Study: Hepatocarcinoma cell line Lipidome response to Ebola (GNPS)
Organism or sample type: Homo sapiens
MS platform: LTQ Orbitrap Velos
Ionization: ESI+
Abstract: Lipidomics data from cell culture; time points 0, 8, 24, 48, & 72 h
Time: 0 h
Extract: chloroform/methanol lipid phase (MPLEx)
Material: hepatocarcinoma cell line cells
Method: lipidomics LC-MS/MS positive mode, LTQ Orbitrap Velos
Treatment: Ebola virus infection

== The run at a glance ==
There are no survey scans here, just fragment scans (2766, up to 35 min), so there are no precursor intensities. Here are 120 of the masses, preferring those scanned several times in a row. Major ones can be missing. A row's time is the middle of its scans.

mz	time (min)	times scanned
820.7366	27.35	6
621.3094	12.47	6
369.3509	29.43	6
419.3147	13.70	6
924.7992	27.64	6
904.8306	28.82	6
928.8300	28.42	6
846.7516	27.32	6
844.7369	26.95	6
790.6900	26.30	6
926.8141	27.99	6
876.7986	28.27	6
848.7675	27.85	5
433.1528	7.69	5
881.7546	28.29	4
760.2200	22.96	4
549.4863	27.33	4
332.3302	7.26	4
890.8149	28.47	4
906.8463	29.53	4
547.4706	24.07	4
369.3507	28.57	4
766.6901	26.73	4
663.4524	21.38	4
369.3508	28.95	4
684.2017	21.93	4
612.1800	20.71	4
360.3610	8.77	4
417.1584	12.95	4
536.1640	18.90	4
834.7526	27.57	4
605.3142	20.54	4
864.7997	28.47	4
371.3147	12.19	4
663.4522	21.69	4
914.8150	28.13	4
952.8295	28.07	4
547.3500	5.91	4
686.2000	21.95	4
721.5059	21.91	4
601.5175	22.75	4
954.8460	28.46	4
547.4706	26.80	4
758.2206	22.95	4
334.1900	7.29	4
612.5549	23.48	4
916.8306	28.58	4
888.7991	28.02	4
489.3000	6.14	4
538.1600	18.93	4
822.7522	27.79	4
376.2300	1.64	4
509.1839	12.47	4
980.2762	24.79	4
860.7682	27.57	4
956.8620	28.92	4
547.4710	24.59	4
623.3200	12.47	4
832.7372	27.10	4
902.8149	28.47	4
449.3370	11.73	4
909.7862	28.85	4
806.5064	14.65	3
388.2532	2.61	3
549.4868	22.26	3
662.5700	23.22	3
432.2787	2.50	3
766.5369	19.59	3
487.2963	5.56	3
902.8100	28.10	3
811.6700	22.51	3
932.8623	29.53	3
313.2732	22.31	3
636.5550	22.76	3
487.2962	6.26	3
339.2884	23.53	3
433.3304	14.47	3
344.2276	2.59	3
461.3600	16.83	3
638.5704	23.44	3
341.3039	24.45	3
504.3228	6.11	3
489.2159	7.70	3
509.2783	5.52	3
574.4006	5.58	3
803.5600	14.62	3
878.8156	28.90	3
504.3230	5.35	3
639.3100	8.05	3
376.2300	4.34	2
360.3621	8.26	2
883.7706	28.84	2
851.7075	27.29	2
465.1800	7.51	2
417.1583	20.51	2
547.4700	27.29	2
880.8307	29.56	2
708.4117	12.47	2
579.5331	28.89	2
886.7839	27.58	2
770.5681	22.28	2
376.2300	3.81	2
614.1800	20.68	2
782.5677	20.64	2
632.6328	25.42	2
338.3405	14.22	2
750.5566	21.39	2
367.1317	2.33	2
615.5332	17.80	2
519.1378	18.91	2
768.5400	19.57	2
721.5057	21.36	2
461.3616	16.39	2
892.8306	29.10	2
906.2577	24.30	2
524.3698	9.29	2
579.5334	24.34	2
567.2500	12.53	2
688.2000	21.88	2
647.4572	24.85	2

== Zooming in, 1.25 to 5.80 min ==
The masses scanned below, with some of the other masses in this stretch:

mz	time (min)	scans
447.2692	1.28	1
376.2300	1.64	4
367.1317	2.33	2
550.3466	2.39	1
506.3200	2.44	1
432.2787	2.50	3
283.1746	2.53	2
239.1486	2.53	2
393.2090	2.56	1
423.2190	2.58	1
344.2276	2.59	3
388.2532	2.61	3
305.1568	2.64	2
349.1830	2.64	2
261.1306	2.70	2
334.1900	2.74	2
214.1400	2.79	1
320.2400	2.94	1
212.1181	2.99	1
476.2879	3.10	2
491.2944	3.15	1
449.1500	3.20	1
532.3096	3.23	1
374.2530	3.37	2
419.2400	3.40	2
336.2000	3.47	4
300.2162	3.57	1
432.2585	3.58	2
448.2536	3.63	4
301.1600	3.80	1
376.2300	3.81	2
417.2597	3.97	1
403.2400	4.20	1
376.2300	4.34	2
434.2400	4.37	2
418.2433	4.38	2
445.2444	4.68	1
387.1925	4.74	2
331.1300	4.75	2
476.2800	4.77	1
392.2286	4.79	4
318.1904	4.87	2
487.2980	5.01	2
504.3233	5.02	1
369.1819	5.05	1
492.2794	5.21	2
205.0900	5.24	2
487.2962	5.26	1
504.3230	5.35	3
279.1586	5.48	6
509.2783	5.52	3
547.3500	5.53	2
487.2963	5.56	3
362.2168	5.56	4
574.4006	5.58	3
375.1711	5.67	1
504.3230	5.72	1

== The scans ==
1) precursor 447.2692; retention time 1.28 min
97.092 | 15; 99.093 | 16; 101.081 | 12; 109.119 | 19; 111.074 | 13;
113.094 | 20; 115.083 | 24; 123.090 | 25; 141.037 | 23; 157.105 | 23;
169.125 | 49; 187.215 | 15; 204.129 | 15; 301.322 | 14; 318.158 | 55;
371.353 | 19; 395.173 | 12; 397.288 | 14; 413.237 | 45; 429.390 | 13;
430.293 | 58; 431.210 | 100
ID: Unknown.

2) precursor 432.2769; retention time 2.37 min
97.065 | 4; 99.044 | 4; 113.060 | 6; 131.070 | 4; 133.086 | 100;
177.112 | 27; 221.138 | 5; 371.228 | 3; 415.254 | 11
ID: Tentative formulas, best first: C22H42NO5S+ 0.78. If C22H42NO5S+: assigned product ions: 113.060 C6H9O2+, 97.065 C6H9O+.

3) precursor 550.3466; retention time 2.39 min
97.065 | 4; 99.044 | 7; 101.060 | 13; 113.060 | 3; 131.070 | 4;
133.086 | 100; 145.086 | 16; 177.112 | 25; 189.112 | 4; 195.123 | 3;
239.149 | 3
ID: Tentative formulas, best first: C25H54NNaO8P+ 0.10. Fragments with one fitting formula: 145.086 C7H13O3+, 133.086 C6H13O3+, 101.060 C5H9O2+, 99.044 C5H7O2+. Possible markers: 133.086 (polyethylene glycol unit).

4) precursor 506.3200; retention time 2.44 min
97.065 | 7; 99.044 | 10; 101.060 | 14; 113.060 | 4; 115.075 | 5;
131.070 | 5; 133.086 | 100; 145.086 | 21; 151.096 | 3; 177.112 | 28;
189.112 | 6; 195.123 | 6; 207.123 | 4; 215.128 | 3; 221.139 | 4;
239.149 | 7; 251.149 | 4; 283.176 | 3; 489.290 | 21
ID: Tentative formulas, best first: C27H44N3O6+ 0.37; C25H45N3NaO6+ 0.11. Fragments with one fitting formula: 145.086 C7H13O3+, 133.086 C6H13O3+, 131.070 C6H11O3+, 101.060 C5H9O2+, 99.044 C5H7O2+, 97.065 C6H9O+. Possible markers: 133.086 (polyethylene glycol unit).

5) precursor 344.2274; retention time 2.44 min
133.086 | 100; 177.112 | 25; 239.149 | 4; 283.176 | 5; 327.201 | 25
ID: heptaethylene glycol, OCCOCCOCCOCCOCCOCCOCCO; C14H30O8, [M+NH4]+. No standard was run. Estimated probability 0.99. Likely class: Organooxygen compounds.
Assigned peaks: 327.201 = C14H31O8+ (loss of NH3); 239.149 = C10H23O6+ (loss of C4H11NO2); 177.112 = C8H17O4+; 133.086 = C6H13O3+
Chance of each structure for C14H30O8 [M+NH4]+: heptaethylene glycol, OCCOCCOCCOCCOCCOCCOCCO (99%); not listed (1%)

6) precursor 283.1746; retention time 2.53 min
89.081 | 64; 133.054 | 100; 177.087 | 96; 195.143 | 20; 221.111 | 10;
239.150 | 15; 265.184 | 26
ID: Composition C12H27O7+; not identified further. This scan alone may not settle the call. Some main peaks are unassigned, so the spectrum may be mixed.

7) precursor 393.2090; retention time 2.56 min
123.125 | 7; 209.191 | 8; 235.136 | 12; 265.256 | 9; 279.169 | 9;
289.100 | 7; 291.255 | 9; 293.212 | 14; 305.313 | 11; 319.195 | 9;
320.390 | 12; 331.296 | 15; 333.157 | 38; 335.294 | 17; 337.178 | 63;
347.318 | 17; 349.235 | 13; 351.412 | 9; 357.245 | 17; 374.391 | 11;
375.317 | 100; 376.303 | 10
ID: Composition C16H34NaO9+; not identified further. This ion alone may not settle the call. Some main peaks are unassigned, so the spectrum may be mixed.

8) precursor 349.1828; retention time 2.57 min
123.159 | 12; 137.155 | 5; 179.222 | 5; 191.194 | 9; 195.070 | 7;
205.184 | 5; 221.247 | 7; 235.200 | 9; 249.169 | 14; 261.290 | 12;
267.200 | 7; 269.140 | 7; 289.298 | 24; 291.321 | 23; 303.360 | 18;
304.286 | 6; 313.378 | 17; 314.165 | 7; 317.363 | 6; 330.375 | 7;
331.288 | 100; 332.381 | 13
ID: Elutes with scan 5, and together they fit one molecule, C14H30O8, as [M+NH4]+ there and [M+Na]+ here. The ion is then C14H30NaO8+.

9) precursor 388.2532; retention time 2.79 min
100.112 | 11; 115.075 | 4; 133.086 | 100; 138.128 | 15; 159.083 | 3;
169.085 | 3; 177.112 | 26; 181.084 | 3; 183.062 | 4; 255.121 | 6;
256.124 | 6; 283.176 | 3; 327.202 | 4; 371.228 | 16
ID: [M+NH4]+ of C16H34O9, probably Octaethylene glycol, OCCOCCOCCOCCOCCOCCOCCOCCO. Estimated probability 0.87. Likely class: Organooxygen compounds.
Assigned peaks: 371.228 = C16H35O9+ (loss of NH3); 177.112 = C8H17O4+; 133.086 = C6H13O3+; 115.075 = C6H11O2+
Chance of each structure for C16H34O9 [M+NH4]+: Octaethylene glycol, OCCOCCOCCOCCOCCOCCOCCOCCO (87%); not listed (13%)

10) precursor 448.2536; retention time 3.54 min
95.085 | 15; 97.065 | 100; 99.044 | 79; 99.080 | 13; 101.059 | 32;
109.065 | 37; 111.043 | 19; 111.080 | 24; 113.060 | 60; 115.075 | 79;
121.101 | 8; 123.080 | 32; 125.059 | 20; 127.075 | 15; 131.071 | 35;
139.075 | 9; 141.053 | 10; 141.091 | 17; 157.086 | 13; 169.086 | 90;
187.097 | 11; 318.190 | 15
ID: Tentative composition C21H38NO9+. Estimated probability 0.59.
Assigned peaks: 187.097 = C9H15O4+; 169.086 = C9H13O3+; 157.086 = C8H13O3+; 141.091 = C8H13O2+; 139.075 = C8H11O2+; 131.071 = C6H11O3+; 127.075 = C7H11O2+; 125.059 = C7H9O2+; 123.080 = C8H11O+; 121.101 = C9H13+; 115.075 = C6H11O2+; 113.060 = C6H9O2+; 111.080 = C7H11O+; 111.043 = C6H7O2+; 109.065 = C7H9O+; 101.059 = C5H9O2+; 99.080 = C6H11O+; 99.044 = C5H7O2+; 97.065 = C6H9O+; 95.085 = C7H11+

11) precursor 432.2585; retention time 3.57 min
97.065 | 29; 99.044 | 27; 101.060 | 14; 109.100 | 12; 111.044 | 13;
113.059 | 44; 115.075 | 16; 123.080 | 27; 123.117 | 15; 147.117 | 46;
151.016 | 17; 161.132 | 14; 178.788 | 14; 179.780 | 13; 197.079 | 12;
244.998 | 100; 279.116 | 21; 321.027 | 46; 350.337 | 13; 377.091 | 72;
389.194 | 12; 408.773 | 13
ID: Fragments with one fitting formula: 147.117 C11H15+, 123.117 C9H15+, 123.080 C8H11O+, 115.075 C6H11O2+, 113.059 C6H9O2+, 111.044 C6H7O2+, 101.060 C5H9O2+, 99.044 C5H7O2+, 97.065 C6H9O+.

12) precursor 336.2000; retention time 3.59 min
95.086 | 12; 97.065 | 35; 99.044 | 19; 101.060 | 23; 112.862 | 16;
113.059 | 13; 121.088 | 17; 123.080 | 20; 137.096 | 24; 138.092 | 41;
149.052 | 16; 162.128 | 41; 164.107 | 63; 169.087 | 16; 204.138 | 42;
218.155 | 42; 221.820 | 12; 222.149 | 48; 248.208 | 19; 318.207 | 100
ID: Tentative composition C15H30NO7+. This spectrum alone may not be enough to confirm it. Estimated probability 0.57.
Assigned peaks: 222.149 = C13H20NO2+; 218.155 = C14H20NO+; 204.138 = C13H18NO+; 164.107 = C10H14NO+; 162.128 = C11H16N+; 137.096 = C9H13O+; 123.080 = C8H11O+; 113.059 = C6H9O2+; 101.060 = C5H9O2+; 99.044 = C5H7O2+; 97.065 = C6H9O+; 95.086 = C7H11+

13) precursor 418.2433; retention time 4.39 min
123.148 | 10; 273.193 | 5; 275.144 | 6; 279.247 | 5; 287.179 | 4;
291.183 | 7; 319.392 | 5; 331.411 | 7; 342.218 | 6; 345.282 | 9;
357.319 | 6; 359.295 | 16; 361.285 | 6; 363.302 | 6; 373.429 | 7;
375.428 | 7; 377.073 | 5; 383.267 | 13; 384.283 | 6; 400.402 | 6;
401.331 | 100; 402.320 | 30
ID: Tentative composition C20H36NO8+. This scan alone may not settle the call. Some main peaks are unassigned, so the spectrum may be mixed.

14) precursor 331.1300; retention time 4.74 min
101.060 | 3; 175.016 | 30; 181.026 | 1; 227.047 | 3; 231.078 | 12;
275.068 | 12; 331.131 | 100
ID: Tentative composition C15H24O6P+. Estimated probability 0.50.
Assigned peaks: 331.131 = C15H24O6P+ precursor; 275.068 = C11H16O6P+ (loss of C4H8); 231.078 = C10H16O4P+ (loss of C5H8O2); 227.047 = C10H12O4P+ (loss of C5H12O2); 175.016 = C6H8O4P+ (loss of C9H16O2); 101.060 = C5H9O2+
Chance of each structure for C15H23O6P [M+H]+: CCCCOP(=O)(OCC1(CO)COC1)Oc1ccccc1 (in silico) (15%); not listed (85%)

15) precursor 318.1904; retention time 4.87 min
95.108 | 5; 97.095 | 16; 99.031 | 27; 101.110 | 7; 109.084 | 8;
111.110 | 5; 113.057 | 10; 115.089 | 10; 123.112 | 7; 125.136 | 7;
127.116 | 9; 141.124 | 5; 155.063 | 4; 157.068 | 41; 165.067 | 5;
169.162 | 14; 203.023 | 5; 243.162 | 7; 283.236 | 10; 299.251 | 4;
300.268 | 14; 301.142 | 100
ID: Composition C15H28NO6+; not identified further. This scan alone may not settle the call. Some main peaks are unassigned, so the spectrum may be mixed.

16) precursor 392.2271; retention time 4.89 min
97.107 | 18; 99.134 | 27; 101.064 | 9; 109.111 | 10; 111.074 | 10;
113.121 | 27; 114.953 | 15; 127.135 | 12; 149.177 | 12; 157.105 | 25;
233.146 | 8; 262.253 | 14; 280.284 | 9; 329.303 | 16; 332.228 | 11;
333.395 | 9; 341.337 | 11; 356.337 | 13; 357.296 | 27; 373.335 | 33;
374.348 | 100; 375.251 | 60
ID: Tentative composition C18H34NO8+. This scan alone may not settle the call. Some main peaks are unassigned, so the spectrum may be mixed.

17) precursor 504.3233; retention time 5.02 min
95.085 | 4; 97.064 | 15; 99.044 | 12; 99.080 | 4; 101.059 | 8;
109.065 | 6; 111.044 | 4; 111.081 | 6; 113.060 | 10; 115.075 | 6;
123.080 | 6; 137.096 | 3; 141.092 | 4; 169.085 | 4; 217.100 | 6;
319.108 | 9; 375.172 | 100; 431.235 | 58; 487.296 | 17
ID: Tentative composition C29H47NO4P+. Estimated probability 0.59.
Assigned peaks: 487.296 = C29H44O4P+ (loss of NH3); 431.235 = C25H36O4P+ (loss of C4H11N); 375.172 = C21H28O4P+ (loss of C8H19N); 123.080 = C8H11O+; 111.081 = C7H11O+; 109.065 = C7H9O+; 99.080 = C6H11O+; 97.064 = C6H9O+; 95.085 = C7H11+
Chance of each structure for C29H43O4P [M+NH4]+: CC(C)(C)c1cc2c(c(C(C)(C)C)c1)OP(=O)(O)Oc1c(cc(C(C)(C)C)cc1C(C)(C)C)C2 (47%); not listed (53%)

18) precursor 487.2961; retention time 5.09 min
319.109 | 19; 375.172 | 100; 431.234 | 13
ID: [M+H]+ of C29H43O4P; best candidate, uncertain: CC(C)(C)c1cc2c(c(C(C)(C)C)c1)OP(=O)(O)Oc1c(cc(C(C)(C)C)cc1C(C)(C)C)C2. Estimated probability 0.54. Likely class: Organic phosphoric acids and derivatives.
Assigned peaks: 431.234 = C25H36O4P+ (loss of C4H8); 375.172 = C21H28O4P+ (loss of C8H16); 319.109 = C17H20O4P+ (loss of C12H24)
Chance of each structure for C29H43O4P [M+H]+: CC(C)(C)c1cc2c(c(C(C)(C)C)c1)OP(=O)(O)Oc1c(cc(C(C)(C)C)cc1C(C)(C)C)C2 (54%); CC(C)(C)c1ccc2c(C(C)(C)C)c1Cc1c(C(C)(C)C)ccc(c1C(C)(C)C)OP(=O)(O)O2 (4%); COP1(=O)Oc2c(cc(C(C)(C)C)cc2C(C)(C)C)-c2cc(C(C)(C)C)cc(C(C)(C)C)c2O1 (4%); CC(C)(C)c1cc2c(c(C(C)(C)C)c1)Cc1c(cc(C(C)(C)C)cc1C(C)(C)C)OP(=O)(O)O2 (4%); not listed (34%)

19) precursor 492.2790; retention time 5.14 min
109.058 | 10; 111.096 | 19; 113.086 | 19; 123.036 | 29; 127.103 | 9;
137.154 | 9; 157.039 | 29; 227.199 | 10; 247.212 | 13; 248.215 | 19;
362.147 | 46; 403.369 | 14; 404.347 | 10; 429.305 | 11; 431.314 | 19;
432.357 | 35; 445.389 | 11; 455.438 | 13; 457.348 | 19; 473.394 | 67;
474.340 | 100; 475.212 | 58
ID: Composition C23H42NO10+; not identified further. This scan alone may not settle the call. Some main peaks are unassigned, so the spectrum may be mixed.

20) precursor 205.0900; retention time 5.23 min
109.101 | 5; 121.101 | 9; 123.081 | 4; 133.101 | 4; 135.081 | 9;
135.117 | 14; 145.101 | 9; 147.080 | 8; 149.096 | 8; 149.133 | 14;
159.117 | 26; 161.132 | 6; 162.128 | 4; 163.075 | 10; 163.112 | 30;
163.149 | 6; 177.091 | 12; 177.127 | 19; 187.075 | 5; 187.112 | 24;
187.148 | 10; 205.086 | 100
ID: Fragments with one fitting formula: 159.117 C12H15+, 145.101 C11H13+, 133.101 C10H13+, 109.101 C8H13+.

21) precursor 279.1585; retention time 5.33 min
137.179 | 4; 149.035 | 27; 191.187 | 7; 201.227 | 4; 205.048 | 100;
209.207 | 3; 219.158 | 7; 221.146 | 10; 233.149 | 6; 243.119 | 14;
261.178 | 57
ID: Composition C16H23O4+; not identified further. This scan alone may not settle the call. Some main peaks are unassigned, so the spectrum may be mixed.

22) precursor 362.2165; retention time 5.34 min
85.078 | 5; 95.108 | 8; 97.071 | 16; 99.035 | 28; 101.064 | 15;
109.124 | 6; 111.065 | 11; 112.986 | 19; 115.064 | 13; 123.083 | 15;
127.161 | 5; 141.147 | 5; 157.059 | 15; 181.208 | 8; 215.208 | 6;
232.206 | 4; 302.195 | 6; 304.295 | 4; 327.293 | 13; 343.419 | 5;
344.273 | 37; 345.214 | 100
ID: Tentative composition C17H32NO7+.

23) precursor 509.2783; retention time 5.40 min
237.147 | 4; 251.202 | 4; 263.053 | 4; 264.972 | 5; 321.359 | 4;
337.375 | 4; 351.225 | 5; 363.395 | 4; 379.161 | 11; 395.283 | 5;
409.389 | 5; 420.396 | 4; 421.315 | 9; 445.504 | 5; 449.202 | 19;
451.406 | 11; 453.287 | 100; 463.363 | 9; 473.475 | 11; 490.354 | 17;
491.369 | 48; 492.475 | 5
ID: Composition C29H43NaO4P+; not identified further. This ion alone may not settle the call.

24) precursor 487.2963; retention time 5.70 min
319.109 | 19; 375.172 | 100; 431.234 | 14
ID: [M+H]+ of C29H43O4P; best candidate, uncertain: CC(C)(C)c1cc2c(c(C(C)(C)C)c1)OP(=O)(O)Oc1c(cc(C(C)(C)C)cc1C(C)(C)C)C2. Estimated probability 0.54.
Assigned peaks: 431.234 = C25H36O4P+ (loss of C4H8); 375.172 = C21H28O4P+ (loss of C8H16); 319.109 = C17H20O4P+ (loss of C12H24)
Chance of each structure for C29H43O4P [M+H]+: CC(C)(C)c1cc2c(c(C(C)(C)C)c1)OP(=O)(O)Oc1c(cc(C(C)(C)C)cc1C(C)(C)C)C2 (54%); CC(C)(C)c1ccc2c(C(C)(C)C)c1Cc1c(C(C)(C)C)ccc(c1C(C)(C)C)OP(=O)(O)O2 (4%); COP1(=O)Oc2c(cc(C(C)(C)C)cc2C(C)(C)C)-c2cc(C(C)(C)C)cc(C(C)(C)C)c2O1 (4%); CC(C)(C)c1cc2c(c(C(C)(C)C)c1)Cc1c(cc(C(C)(C)C)cc1C(C)(C)C)OP(=O)(O)O2 (4%); not listed (34%)

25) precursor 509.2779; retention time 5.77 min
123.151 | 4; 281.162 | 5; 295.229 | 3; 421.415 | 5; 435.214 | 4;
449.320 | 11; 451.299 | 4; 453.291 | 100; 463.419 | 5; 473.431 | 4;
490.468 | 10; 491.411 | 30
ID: Elutes with scan 24, and together they fit one molecule, C29H43O4P, as [M+H]+ there and [M+Na]+ here. That would make the ion C29H43NaO4P+.

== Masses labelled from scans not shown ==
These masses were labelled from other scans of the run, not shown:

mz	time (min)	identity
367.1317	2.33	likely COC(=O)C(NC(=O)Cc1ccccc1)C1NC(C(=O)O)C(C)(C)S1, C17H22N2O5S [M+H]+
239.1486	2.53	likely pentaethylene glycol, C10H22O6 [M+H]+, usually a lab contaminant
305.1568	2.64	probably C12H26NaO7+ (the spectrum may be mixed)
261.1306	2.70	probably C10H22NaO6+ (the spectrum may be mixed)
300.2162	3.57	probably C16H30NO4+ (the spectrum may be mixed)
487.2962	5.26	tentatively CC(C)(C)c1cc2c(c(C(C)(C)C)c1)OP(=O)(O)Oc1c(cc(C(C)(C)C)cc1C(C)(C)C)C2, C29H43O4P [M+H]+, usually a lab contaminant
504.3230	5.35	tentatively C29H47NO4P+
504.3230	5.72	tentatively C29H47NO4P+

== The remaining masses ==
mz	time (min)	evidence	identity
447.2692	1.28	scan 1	unassigned
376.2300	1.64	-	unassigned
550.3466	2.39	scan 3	unassigned
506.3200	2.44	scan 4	unassigned
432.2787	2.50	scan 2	unassigned
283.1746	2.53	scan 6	probably C12H27O7+ (the spectrum may be mixed)
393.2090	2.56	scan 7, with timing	probably [M+Na]+ of the molecule that gives 388.2532 (likely Octaethylene glycol), usually a lab contaminant
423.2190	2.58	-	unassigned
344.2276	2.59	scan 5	heptaethylene glycol, C14H30O8 [M+NH4]+, usually a lab contaminant
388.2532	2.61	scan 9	likely Octaethylene glycol, C16H34O9 [M+NH4]+, usually a lab contaminant
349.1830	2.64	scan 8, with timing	probably [M+Na]+ of the molecule that gives 344.2276 (heptaethylene glycol), usually a lab contaminant
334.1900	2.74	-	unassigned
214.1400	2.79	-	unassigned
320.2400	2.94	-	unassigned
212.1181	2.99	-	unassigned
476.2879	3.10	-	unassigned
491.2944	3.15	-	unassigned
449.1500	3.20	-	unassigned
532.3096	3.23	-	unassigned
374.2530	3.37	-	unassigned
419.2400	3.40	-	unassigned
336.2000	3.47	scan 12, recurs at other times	tentatively C15H30NO7+ (perhaps background, or a peak's tail)
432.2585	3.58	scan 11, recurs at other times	unassigned (perhaps background, or a peak's tail)
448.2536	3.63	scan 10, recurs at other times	tentatively C21H38NO9+ (perhaps background, or a peak's tail)
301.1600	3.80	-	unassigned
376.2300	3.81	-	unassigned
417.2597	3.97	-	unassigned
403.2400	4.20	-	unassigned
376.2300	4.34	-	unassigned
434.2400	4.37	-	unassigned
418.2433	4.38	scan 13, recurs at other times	tentatively C20H36NO8+ (the spectrum may be mixed) (perhaps background, or a peak's tail)
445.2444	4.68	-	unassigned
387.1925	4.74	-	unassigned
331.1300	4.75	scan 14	tentatively C15H24O6P+
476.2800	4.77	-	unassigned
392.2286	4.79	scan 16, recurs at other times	tentatively C18H34NO8+ (the spectrum may be mixed) (perhaps background, or a peak's tail)
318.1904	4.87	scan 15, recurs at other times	probably C15H28NO6+ (the spectrum may be mixed) (perhaps background, or a peak's tail)
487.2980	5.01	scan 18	tentatively CC(C)(C)c1cc2c(c(C(C)(C)C)c1)OP(=O)(O)Oc1c(cc(C(C)(C)C)cc1C(C)(C)C)C2, C29H43O4P [M+H]+, usually a lab contaminant
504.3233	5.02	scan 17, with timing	probably [M+NH4]+ of the molecule that gives 487.2980 (C29H43O4P), usually a lab contaminant
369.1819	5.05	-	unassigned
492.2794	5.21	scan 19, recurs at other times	probably C23H42NO10+ (the spectrum may be mixed) (perhaps background, or a peak's tail)
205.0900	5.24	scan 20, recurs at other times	unassigned (perhaps background, or a peak's tail)
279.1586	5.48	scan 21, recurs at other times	probably C16H23O4+ (the spectrum may be mixed) (perhaps background, or a peak's tail)
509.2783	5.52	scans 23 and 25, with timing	probably [M+Na]+ of the molecule that gives 487.2963 (C29H43O4P), usually a lab contaminant
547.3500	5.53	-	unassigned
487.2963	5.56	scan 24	tentatively CC(C)(C)c1cc2c(c(C(C)(C)C)c1)OP(=O)(O)Oc1c(cc(C(C)(C)C)cc1C(C)(C)C)C2, C29H43O4P [M+H]+, usually a lab contaminant
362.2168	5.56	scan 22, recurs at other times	tentatively C17H32NO7+ (perhaps background, or a peak's tail)
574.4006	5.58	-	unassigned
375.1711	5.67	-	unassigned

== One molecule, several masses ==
- At 2.59 min, 2 masses probably come from one molecule, heptaethylene glycol (C14H30O8), usually a lab contaminant: 344.2276 [M+NH4]+ and 349.1830 [M+Na]+.
- At 2.61 min, 2 masses probably come from one molecule, likely Octaethylene glycol (C16H34O9), usually a lab contaminant: 388.2532 [M+NH4]+ and 393.2090 [M+Na]+.
- At 5.01 min, 2 masses probably come from one molecule, tentatively CC(C)(C)c1cc2c(c(C(C)(C)C)c1)OP(=O)(O)Oc1c(cc(C(C)(C)C)cc1C(C)(C)C)C2 (C29H43O4P), usually a lab contaminant: 487.2980 [M+H]+ and 504.3233 [M+NH4]+.
- At 5.56 min, 2 masses probably come from one molecule, tentatively CC(C)(C)c1cc2c(c(C(C)(C)C)c1)OP(=O)(O)Oc1c(cc(C(C)(C)C)cc1C(C)(C)C)C2 (C29H43O4P), usually a lab contaminant: 487.2963 [M+H]+ and 509.2783 [M+Na]+.